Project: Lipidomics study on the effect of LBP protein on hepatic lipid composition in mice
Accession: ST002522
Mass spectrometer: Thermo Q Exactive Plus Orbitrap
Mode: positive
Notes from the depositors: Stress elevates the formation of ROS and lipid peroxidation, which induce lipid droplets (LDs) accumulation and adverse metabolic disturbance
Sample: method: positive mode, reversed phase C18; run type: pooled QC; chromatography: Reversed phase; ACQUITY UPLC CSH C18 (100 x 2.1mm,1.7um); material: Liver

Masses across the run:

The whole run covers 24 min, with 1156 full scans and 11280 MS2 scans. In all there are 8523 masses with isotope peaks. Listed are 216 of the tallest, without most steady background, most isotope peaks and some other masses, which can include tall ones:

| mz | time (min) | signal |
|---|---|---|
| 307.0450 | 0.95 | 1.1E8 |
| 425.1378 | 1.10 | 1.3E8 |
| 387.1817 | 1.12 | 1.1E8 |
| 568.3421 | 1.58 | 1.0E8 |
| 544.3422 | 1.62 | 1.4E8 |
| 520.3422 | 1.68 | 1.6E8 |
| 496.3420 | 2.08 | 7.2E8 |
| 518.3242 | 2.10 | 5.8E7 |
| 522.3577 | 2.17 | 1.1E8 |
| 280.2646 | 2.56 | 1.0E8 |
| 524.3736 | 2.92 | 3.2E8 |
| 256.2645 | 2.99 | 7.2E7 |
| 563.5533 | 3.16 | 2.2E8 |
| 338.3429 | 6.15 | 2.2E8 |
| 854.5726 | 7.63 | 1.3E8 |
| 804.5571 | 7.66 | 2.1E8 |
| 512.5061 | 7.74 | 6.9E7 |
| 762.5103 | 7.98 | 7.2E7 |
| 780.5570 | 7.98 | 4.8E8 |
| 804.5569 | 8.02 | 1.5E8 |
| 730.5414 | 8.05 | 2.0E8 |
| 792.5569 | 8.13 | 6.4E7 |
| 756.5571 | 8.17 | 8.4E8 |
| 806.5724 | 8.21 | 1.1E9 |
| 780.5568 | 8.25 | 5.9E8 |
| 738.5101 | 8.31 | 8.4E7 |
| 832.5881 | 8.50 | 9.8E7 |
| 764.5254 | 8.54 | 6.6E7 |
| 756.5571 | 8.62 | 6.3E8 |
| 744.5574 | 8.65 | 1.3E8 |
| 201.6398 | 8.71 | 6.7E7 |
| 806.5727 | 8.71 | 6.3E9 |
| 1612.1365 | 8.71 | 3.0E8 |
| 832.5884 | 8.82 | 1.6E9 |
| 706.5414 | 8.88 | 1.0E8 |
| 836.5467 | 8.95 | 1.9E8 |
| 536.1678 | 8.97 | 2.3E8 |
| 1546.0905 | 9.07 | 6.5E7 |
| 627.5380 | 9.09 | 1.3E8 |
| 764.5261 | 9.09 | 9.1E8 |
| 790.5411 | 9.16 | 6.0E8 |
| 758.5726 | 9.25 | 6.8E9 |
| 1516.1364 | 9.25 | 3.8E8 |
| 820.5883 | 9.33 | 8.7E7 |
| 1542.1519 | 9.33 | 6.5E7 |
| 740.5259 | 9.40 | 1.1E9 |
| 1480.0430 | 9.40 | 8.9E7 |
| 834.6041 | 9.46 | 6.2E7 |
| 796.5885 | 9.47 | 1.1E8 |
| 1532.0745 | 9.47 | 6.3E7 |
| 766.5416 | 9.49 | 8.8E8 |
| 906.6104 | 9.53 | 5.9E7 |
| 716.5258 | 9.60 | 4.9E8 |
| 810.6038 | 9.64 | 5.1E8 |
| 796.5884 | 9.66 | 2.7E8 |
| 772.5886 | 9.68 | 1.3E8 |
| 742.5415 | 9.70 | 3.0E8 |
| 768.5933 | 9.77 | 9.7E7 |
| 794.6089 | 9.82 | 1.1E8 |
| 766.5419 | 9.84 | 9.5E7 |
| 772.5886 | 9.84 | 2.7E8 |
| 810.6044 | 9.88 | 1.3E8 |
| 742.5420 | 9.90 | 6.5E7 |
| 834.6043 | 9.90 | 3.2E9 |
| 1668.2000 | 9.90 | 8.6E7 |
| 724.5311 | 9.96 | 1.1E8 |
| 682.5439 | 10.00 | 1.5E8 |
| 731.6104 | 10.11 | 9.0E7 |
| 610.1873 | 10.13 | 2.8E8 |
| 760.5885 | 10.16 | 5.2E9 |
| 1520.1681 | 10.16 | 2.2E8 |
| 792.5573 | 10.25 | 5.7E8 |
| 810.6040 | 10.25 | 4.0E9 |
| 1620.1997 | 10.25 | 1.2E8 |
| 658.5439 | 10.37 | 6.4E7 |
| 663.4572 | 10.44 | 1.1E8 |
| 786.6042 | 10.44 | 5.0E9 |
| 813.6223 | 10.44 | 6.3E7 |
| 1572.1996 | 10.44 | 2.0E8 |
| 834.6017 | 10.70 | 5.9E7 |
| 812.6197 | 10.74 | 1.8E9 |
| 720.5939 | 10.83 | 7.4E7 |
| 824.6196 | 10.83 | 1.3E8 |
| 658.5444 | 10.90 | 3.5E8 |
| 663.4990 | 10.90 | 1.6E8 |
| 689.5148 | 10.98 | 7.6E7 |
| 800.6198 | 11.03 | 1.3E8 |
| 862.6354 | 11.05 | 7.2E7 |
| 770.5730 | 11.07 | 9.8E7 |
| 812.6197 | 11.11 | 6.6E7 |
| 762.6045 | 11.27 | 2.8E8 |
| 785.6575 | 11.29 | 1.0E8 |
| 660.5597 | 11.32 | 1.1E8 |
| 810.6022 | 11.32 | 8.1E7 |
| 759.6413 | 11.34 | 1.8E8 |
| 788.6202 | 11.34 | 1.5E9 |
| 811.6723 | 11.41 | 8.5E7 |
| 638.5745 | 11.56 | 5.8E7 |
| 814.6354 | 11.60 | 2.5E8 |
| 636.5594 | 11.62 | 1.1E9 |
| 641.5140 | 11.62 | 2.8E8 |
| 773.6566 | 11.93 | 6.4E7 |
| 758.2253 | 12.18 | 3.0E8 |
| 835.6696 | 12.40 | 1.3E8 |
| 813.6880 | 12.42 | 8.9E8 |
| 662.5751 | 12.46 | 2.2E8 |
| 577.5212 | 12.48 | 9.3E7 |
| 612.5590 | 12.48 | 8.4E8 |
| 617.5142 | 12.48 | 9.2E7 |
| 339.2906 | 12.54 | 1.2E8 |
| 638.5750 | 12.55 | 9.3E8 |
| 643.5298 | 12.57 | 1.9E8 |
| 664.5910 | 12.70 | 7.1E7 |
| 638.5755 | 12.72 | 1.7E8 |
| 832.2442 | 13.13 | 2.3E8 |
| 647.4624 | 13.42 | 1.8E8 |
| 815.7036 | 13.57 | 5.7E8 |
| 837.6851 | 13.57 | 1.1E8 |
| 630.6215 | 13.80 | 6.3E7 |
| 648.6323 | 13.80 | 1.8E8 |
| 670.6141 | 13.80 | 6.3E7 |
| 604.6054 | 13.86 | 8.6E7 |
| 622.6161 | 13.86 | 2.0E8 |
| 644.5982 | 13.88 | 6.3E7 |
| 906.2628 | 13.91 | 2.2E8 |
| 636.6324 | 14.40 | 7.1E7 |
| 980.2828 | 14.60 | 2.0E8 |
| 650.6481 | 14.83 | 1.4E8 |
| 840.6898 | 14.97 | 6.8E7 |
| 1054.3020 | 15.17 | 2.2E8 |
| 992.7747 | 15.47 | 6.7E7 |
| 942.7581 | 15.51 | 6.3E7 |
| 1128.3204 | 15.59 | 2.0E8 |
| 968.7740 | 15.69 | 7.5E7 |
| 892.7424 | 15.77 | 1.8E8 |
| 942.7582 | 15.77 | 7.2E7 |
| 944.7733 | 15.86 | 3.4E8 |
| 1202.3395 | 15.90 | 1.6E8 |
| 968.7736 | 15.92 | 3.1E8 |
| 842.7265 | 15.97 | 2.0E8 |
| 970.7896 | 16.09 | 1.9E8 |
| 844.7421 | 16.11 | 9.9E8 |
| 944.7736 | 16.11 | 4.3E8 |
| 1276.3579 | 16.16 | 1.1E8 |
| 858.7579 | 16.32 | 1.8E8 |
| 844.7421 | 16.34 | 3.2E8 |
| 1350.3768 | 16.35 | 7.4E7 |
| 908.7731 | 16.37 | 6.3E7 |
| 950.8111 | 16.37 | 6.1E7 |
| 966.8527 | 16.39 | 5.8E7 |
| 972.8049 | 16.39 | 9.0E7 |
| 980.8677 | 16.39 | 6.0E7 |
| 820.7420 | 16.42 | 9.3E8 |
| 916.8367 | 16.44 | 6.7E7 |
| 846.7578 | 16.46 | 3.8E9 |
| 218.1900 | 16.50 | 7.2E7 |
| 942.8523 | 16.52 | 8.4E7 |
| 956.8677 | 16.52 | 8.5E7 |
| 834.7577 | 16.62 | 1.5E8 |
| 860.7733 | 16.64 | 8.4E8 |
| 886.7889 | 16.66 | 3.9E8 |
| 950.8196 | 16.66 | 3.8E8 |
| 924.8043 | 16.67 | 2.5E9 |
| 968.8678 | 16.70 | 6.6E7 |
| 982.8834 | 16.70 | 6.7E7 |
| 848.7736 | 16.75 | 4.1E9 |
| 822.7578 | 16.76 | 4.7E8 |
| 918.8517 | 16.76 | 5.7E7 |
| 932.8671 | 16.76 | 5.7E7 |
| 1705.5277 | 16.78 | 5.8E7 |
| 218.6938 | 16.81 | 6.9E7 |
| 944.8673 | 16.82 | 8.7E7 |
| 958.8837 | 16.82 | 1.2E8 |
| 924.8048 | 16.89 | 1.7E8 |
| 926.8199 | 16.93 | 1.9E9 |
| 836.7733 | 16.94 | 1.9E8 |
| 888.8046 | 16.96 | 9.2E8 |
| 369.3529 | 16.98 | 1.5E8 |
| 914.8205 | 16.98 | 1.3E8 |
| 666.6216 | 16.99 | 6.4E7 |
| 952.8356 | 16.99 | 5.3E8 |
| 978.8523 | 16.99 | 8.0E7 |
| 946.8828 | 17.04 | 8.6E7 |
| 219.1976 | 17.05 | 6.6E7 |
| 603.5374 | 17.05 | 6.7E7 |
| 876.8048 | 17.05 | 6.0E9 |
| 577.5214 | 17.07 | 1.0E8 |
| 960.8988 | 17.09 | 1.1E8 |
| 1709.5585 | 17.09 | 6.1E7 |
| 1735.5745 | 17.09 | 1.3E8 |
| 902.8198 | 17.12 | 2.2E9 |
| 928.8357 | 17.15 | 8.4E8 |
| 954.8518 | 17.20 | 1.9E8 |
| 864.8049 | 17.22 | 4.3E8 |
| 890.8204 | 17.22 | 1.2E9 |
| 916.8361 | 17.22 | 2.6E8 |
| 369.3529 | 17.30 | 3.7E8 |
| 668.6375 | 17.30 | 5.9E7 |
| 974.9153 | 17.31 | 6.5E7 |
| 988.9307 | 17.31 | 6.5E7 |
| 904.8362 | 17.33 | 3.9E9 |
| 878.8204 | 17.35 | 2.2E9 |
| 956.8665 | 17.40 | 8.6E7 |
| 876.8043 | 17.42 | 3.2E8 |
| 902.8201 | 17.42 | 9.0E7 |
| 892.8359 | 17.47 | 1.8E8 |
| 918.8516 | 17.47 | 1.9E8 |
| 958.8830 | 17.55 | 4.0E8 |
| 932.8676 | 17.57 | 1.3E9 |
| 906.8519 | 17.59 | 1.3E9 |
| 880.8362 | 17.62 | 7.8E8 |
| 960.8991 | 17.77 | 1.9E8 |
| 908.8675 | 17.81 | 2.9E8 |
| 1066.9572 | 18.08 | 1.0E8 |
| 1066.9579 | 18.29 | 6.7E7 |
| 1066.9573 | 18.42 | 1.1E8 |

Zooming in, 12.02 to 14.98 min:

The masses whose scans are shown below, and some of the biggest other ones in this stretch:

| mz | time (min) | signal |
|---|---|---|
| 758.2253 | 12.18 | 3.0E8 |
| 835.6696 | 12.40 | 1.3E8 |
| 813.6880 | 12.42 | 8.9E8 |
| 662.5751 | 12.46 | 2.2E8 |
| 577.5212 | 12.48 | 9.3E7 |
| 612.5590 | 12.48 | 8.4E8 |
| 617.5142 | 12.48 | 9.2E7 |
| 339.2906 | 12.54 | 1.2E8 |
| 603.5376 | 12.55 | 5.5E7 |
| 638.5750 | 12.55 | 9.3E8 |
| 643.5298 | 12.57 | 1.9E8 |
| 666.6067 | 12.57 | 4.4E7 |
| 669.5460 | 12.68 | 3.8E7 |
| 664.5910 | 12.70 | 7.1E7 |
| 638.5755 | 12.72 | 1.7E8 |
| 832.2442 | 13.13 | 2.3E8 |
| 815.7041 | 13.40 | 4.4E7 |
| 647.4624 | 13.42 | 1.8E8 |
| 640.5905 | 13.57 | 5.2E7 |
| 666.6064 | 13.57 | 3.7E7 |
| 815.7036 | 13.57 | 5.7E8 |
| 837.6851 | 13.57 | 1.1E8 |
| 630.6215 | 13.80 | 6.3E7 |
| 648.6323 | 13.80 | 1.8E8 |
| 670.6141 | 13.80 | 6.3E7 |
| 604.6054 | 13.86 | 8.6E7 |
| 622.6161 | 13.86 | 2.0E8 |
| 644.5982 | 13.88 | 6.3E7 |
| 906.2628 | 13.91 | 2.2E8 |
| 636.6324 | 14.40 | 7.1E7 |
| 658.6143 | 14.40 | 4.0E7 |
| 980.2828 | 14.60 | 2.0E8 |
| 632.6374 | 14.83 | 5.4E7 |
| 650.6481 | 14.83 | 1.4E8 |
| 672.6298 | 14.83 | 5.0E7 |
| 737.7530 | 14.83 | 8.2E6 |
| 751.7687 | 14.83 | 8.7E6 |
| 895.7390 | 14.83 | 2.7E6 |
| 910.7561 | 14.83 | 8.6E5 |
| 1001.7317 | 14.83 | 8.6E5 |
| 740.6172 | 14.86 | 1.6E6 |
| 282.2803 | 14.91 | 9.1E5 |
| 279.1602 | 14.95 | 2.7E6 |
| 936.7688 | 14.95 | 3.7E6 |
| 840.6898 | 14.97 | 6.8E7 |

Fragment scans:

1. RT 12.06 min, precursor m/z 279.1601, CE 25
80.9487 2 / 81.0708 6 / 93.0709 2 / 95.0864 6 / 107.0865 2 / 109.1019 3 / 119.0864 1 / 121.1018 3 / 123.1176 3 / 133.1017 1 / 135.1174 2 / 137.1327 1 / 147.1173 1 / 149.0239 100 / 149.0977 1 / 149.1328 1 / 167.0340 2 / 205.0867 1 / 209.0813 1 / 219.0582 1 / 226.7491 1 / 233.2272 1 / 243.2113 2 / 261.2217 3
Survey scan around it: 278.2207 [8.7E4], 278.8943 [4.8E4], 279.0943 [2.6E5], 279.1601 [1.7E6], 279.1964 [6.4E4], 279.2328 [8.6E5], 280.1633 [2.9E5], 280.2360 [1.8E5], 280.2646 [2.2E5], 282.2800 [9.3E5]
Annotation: Likely formula C16H22O4 ([M+H]+, ion C16H23O4+).
Peak assignments: 149.0239 C8H5O3+; 95.0864 C7H11+; 81.0708 C6H9+

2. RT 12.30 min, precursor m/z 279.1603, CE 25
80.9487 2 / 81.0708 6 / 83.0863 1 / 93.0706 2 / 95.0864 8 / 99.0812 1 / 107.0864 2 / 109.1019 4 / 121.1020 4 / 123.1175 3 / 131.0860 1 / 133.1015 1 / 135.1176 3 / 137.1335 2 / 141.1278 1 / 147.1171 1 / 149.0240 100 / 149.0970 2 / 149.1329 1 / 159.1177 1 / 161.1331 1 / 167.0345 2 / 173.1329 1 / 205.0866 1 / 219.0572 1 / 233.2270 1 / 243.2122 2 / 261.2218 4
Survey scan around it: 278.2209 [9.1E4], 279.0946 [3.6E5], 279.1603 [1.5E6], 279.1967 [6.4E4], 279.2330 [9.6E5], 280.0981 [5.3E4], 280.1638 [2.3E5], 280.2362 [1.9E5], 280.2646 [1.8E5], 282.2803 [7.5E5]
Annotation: Likely formula C16H22O4 ([M+H]+, ion C16H23O4+).
Peak assignments: 149.0240 C8H5O3+; 109.1019 C8H13+; 95.0864 C7H11+; 81.0708 C6H9+

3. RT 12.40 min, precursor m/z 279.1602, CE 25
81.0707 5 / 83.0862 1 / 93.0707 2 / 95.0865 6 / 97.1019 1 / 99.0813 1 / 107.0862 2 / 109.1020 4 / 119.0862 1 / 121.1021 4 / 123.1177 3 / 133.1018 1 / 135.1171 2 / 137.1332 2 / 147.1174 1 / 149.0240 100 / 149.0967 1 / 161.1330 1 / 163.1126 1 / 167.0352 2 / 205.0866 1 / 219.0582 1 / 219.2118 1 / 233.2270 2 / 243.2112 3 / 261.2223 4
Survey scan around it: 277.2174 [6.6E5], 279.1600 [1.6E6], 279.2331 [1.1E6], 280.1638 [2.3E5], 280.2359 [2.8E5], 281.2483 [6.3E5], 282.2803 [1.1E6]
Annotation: Likely formula C16H22O4 ([M+H]+, ion C16H23O4+).
Peak assignments: 149.0240 C8H5O3+; 95.0865 C7H11+; 81.0707 C6H9+

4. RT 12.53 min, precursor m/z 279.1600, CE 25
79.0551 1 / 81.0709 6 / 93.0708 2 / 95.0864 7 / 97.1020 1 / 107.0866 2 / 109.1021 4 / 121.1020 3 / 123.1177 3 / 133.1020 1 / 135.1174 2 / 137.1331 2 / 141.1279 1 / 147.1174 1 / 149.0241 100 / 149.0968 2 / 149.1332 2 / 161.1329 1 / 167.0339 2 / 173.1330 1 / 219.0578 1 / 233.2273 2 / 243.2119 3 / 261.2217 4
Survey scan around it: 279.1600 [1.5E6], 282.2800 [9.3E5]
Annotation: Likely formula C16H22O4 ([M+H]+, ion C16H23O4+).
Peak assignments: 149.0241 C8H5O3+; 109.1021 C8H13+; 95.0864 C7H11+; 81.0709 C6H9+

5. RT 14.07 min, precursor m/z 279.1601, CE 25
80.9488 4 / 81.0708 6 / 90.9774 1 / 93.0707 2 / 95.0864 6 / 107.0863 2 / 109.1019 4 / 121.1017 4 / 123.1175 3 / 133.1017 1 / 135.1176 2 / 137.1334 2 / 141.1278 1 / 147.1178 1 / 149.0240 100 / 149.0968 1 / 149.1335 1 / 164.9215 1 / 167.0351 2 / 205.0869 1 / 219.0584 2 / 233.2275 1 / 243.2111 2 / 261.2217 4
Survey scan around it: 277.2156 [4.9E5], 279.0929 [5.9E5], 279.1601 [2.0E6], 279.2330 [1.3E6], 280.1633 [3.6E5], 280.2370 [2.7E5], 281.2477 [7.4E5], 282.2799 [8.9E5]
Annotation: Likely formula C16H22O4 ([M+H]+, ion C16H23O4+).
Peak assignments: 149.0240 C8H5O3+; 95.0864 C7H11+; 81.0708 C6H9+

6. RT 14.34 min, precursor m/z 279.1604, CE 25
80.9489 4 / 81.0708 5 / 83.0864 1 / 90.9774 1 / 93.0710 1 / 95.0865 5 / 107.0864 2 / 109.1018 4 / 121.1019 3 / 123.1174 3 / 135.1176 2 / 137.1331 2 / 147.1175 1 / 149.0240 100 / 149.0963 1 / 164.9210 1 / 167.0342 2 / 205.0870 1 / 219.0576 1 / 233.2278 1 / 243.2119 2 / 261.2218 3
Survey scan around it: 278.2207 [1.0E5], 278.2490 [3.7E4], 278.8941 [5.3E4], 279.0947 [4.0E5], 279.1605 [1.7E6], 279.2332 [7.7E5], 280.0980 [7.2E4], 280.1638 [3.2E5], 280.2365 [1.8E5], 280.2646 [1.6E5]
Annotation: Likely formula C16H22O4 ([M+H]+, ion C16H23O4+). Likely class: Benzene and substituted derivatives.
Peak assignments: 149.0240 C8H5O3+; 95.0865 C7H11+; 81.0708 C6H9+

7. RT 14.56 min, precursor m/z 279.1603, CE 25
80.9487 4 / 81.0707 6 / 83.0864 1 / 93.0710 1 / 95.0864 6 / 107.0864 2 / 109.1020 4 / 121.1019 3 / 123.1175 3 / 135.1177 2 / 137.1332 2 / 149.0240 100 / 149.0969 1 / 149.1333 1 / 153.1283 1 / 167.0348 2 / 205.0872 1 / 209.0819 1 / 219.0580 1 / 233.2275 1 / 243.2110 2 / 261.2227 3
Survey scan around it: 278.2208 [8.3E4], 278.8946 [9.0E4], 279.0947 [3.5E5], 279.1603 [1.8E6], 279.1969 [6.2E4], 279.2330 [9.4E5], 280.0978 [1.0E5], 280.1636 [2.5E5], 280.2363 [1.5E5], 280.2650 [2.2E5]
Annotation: Likely formula C16H22O4 ([M+H]+, ion C16H23O4+).
Peak assignments: 149.0240 C8H5O3+; 109.1020 C8H13+; 95.0864 C7H11+; 81.0707 C6H9+

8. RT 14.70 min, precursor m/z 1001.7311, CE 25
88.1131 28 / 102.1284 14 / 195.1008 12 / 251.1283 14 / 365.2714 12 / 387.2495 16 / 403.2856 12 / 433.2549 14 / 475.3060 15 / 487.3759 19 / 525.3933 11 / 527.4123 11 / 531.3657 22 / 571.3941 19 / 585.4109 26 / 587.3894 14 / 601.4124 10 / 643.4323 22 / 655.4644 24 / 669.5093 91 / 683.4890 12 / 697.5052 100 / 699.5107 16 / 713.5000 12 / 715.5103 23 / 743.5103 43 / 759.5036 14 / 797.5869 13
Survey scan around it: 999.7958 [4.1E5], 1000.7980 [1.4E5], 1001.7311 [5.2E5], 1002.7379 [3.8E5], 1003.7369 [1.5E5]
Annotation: Low-mass fragments fit 102.1284 C6H16N+, 88.1131 C5H14N+.

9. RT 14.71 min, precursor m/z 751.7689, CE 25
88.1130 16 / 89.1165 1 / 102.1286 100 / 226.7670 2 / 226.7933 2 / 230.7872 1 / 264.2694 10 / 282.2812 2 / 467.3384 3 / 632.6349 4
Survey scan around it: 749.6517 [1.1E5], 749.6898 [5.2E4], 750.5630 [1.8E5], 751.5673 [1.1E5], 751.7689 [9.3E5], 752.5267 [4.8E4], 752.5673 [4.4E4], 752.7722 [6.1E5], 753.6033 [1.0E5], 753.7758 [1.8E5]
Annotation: Low-mass fragments fit 102.1286 C6H16N+, 88.1130 C5H14N+. Ranked ion formulas (unconfirmed): C48H99N2O3+ 0.26.

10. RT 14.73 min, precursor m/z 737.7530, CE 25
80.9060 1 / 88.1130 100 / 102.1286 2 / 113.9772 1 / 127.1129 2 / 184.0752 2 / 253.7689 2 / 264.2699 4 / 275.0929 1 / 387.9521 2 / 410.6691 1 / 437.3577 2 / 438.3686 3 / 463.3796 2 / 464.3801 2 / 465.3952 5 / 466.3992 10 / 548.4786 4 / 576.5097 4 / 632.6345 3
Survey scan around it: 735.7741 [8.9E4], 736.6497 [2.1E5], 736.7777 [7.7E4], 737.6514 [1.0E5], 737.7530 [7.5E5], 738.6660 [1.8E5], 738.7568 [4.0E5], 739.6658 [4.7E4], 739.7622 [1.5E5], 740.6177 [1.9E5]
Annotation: Low-mass fragments fit 88.1130 C5H14N+. Ranked ion formulas (unconfirmed): C47H97N2O3+ 0.44.

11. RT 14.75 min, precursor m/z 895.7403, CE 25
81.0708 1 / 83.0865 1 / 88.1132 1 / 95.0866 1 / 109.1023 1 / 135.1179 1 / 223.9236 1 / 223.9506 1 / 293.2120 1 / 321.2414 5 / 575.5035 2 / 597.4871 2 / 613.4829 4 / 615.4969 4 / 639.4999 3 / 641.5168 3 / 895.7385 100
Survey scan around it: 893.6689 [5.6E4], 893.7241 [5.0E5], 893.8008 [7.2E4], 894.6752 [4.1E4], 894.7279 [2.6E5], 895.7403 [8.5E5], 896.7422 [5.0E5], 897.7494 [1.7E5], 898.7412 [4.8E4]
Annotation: Tentative composition C55H100NaO7+.
Peak assignments: 895.7385 precursor; 639.4999 C39H68NaO5+; 613.4829 C37H66NaO5+; 575.5035 C35H68NaO4+; 321.2414 C18H34NaO3+; 293.2120 C16H30NaO3+; 135.1179 C10H15+; 109.1023 C8H13+; 95.0866 C7H11+; 83.0865 C6H11+; 81.0708 C6H9+

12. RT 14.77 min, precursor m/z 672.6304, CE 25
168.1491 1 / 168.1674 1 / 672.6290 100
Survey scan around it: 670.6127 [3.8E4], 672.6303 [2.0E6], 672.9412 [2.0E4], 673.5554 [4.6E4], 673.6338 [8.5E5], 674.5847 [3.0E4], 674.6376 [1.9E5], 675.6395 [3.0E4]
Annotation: The ion is C42H83NNaO3+. Another ion of the same compound would help confirm this.

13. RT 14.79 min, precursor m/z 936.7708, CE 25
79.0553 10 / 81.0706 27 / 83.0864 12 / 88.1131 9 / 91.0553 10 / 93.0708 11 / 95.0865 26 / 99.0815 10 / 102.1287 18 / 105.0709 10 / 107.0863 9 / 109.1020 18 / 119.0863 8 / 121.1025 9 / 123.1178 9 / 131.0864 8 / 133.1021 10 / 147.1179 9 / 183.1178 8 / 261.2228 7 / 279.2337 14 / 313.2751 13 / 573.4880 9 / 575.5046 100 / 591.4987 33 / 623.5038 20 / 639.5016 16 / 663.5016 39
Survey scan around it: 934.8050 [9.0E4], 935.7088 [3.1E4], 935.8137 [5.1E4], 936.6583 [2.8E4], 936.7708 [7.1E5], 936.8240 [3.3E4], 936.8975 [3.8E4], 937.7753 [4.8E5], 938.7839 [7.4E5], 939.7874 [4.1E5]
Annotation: Tentative composition C59H102NO7+.
Peak assignments: 663.5016 C43H67O5+; 639.5016 C41H67O5+; 313.2751 C19H37O3+; 279.2337 C18H31O2+; 261.2228 C18H29O+; 183.1178 C14H15+; 147.1179 C11H15+; 133.1021 C10H13+; 131.0864 C10H11+; 123.1178 C9H15+; 119.0863 C9H11+; 109.1020 C8H13+; 107.0863 C8H11+; 105.0709 C8H9+; 99.0815 C6H11O+; 95.0865 C7H11+; 93.0708 C7H9+; 91.0553 C7H7+; 83.0864 C6H11+; 81.0706 C6H9+; 79.0553 C6H7+

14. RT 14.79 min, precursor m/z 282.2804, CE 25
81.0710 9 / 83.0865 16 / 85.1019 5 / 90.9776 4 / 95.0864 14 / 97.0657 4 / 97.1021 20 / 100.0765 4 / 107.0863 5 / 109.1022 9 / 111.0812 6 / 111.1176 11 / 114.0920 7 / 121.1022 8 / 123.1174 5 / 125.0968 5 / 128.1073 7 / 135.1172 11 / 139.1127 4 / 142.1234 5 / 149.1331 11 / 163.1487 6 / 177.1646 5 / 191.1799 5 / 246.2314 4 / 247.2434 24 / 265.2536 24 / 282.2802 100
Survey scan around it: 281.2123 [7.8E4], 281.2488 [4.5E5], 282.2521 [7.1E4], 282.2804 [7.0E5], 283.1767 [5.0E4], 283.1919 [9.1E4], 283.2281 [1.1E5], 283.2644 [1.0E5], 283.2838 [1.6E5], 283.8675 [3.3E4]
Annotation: The ion is C18H36NO+.
Peak assignments: 282.2802 precursor; 247.2434 C18H31+ (loss of H2O + NH3); 149.1331 C11H17+; 142.1234 C8H16NO+; 139.1127 C9H15O+; 135.1172 C10H15+; 128.1073 C7H14NO+; 125.0968 C8H13O+; 123.1174 C9H15+; 114.0920 C6H12NO+; 111.1176 C8H15+; 111.0812 C7H11O+; 109.1022 C8H13+; 107.0863 C8H11+; 100.0765 C5H10NO+; 97.1021 C7H13+; 97.0657 C6H9O+; 95.0864 C7H11+; 85.1019 C6H13+; 83.0865 C6H11+; 81.0710 C6H9+

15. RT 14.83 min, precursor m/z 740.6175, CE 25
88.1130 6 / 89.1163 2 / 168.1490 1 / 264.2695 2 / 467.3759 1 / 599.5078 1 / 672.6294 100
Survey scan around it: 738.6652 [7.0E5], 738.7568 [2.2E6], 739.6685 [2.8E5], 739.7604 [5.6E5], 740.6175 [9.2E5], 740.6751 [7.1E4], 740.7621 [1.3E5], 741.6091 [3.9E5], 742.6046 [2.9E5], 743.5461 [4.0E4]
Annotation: Low-mass fragments fit 88.1130 C5H14N+. Ranked ion formulas (unconfirmed): C42H82N3O7+ 0.13.

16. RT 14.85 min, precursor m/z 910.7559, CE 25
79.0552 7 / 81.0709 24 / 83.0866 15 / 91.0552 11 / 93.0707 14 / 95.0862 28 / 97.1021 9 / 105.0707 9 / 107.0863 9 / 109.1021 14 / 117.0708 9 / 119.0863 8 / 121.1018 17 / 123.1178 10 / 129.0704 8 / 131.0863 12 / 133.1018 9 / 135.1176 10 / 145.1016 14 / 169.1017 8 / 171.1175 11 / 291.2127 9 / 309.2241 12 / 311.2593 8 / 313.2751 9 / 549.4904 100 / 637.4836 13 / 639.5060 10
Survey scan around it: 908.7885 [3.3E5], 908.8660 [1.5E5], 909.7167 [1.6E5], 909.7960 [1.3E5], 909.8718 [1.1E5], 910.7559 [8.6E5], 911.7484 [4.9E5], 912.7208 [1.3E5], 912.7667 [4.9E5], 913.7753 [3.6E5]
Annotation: Tentative composition C57H100NO7+.
Peak assignments: 639.5060 C41H67O5+; 549.4904 C35H65O4+; 313.2751 C19H37O3+; 311.2593 C19H35O3+; 309.2241 C22H29O+; 291.2127 C22H27+; 171.1175 C13H15+; 169.1017 C13H13+; 145.1016 C11H13+; 135.1176 C10H15+; 133.1018 C10H13+; 131.0863 C10H11+; 129.0704 C10H9+; 123.1178 C9H15+; 119.0863 C9H11+; 117.0708 C9H9+; 109.1021 C8H13+; 107.0863 C8H11+; 105.0707 C8H9+; 97.1021 C7H13+; 95.0862 C7H11+; 93.0707 C7H9+; 91.0552 C7H7+; 83.0866 C6H11+; 81.0709 C6H9+; 79.0552 C6H7+

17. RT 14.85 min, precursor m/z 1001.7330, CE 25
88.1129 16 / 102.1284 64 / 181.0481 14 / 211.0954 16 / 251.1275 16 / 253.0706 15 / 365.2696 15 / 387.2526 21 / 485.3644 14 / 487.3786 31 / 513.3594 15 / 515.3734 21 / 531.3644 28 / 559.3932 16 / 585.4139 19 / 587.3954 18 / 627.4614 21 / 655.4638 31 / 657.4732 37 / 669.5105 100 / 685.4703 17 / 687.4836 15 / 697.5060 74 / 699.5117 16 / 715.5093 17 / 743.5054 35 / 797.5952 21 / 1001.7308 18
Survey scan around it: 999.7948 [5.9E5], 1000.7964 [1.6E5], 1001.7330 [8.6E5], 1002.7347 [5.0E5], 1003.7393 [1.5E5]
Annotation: Low-mass fragments fit 102.1284 C6H16N+, 88.1129 C5H14N+.

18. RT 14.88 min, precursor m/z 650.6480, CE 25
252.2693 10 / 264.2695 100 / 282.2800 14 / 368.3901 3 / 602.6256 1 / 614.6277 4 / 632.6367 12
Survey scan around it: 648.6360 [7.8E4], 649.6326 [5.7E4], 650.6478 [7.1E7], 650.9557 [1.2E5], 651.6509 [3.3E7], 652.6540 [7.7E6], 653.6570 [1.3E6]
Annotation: Fragments are those of a ceramide. Mass fits Cer 18:1;O2/24:0, C42H83NO3, as [M+H]+.
Peak assignments: 632.6367 C42H82NO2+ (loss of H2O); 614.6277 C42H80NO+ (loss of 2 H2O)

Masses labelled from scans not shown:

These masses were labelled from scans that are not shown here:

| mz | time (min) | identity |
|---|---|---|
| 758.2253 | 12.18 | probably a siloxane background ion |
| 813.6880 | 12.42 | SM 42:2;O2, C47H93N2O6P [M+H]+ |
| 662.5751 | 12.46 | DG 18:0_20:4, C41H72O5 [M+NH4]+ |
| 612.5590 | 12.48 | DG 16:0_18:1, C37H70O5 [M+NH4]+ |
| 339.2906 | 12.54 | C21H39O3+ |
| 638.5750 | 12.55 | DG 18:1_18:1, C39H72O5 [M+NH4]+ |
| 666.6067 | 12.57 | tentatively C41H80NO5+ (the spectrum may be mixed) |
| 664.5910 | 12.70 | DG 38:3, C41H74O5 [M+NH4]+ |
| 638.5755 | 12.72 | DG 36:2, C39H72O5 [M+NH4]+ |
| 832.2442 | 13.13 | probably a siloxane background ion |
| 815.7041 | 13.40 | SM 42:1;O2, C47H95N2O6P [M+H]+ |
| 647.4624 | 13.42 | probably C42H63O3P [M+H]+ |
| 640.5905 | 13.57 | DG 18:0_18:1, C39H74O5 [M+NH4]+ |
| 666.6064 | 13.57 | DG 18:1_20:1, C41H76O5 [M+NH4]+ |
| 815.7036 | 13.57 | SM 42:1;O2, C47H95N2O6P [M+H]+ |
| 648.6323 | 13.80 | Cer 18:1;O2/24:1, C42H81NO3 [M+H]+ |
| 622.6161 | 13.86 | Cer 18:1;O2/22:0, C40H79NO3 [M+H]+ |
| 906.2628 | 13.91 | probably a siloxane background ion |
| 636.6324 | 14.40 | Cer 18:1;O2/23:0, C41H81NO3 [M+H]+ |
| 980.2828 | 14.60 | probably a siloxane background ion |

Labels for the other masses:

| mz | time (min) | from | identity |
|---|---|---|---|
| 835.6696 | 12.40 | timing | probably [M+Na]+ of the molecule that gives 813.6880 (SM 42:2;O2) |
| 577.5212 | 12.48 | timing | probably [M+H-H2O]+ of the molecule that gives 612.5590 (DG 16:0_18:1) |
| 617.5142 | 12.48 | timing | probably [M+Na]+ of the molecule that gives 612.5590 (DG 16:0_18:1) |
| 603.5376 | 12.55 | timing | probably [M+H-H2O]+ of the molecule that gives 638.5750 (DG 18:1_18:1) |
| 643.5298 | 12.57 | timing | probably [M+Na]+ of the molecule that gives 638.5750 (DG 18:1_18:1) |
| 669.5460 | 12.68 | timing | probably [M+Na]+ of the molecule that gives 664.5910 (DG 38:3) |
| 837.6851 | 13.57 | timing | probably [M+Na]+ of the molecule that gives 815.7036 (SM 42:1;O2) |
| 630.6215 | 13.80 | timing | probably [M+H-H2O]+ of the molecule that gives 648.6323 (Cer 18:1;O2/24:1) |
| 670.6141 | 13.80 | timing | probably [M+Na]+ of the molecule that gives 648.6323 (Cer 18:1;O2/24:1) |
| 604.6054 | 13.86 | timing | probably [M+H-H2O]+ of the molecule that gives 622.6161 (Cer 18:1;O2/22:0) |
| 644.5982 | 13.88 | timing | probably [M+Na]+ of the molecule that gives 622.6161 (Cer 18:1;O2/22:0) |
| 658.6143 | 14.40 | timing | probably [M+Na]+ of the molecule that gives 636.6324 (Cer 18:1;O2/23:0) |
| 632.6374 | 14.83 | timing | probably [M+H-H2O]+ of the molecule that gives 650.6481 (Cer 18:1;O2/24:0) |
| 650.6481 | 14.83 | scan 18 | Cer 18:1;O2/24:0, C42H83NO3 [M+H]+ |
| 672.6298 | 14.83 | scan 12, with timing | probably [M+Na]+ of the molecule that gives 650.6481 (Cer 18:1;O2/24:0) |
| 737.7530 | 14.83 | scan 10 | no label |
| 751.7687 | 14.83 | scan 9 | no label |
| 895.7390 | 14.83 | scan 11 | tentatively C55H100NaO7+ |
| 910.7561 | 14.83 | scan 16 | tentatively C57H100NO7+ |
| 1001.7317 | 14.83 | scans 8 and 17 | no label |
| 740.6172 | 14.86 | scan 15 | no label |
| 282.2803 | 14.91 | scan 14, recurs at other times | C18H36NO+ (perhaps background, or a peak's tail) |
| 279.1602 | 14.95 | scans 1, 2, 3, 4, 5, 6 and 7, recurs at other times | probably C16H22O4 [M+H]+ (perhaps background, or a peak's tail) |
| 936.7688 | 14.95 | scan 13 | tentatively C59H102NO7+ |
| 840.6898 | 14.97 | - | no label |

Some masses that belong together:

- At 12.42 min, 2 masses probably come from one molecule, SM 42:2;O2 (C47H93N2O6P): 813.6880 [M+H]+ and 835.6696 [M+Na]+.
- At 12.48 min, 3 masses probably come from one molecule, DG 16:0_18:1 (C37H70O5): 612.5590 [M+NH4]+, 617.5142 [M+Na]+ and 577.5212 [M+H-H2O]+.
- At 12.55 min, 3 masses probably come from one molecule, DG 18:1_18:1 (C39H72O5): 638.5750 [M+NH4]+, 643.5298 [M+Na]+ and 603.5376 [M+H-H2O]+.
- At 12.70 min, 2 masses probably come from one molecule, DG 38:3 (C41H74O5): 664.5910 [M+NH4]+ and 669.5460 [M+Na]+.
- At 13.57 min, 2 masses probably come from one molecule, SM 42:1;O2 (C47H95N2O6P): 815.7036 [M+H]+ and 837.6851 [M+Na]+.
- At 13.80 min, 3 masses probably come from one molecule, Cer 18:1;O2/24:1 (C42H81NO3): 648.6323 [M+H]+, 670.6141 [M+Na]+ and 630.6215 [M+H-H2O]+.
- At 13.86 min, 3 masses probably come from one molecule, Cer 18:1;O2/22:0 (C40H79NO3): 622.6161 [M+H]+, 644.5982 [M+Na]+ and 604.6054 [M+H-H2O]+.
- At 14.40 min, 2 masses probably come from one molecule, Cer 18:1;O2/23:0 (C41H81NO3): 636.6324 [M+H]+ and 658.6143 [M+Na]+.
- At 14.83 min, 3 masses probably come from one molecule, Cer 18:1;O2/24:0 (C42H83NO3): 650.6481 [M+H]+, 672.6298 [M+Na]+ and 632.6374 [M+H-H2O]+.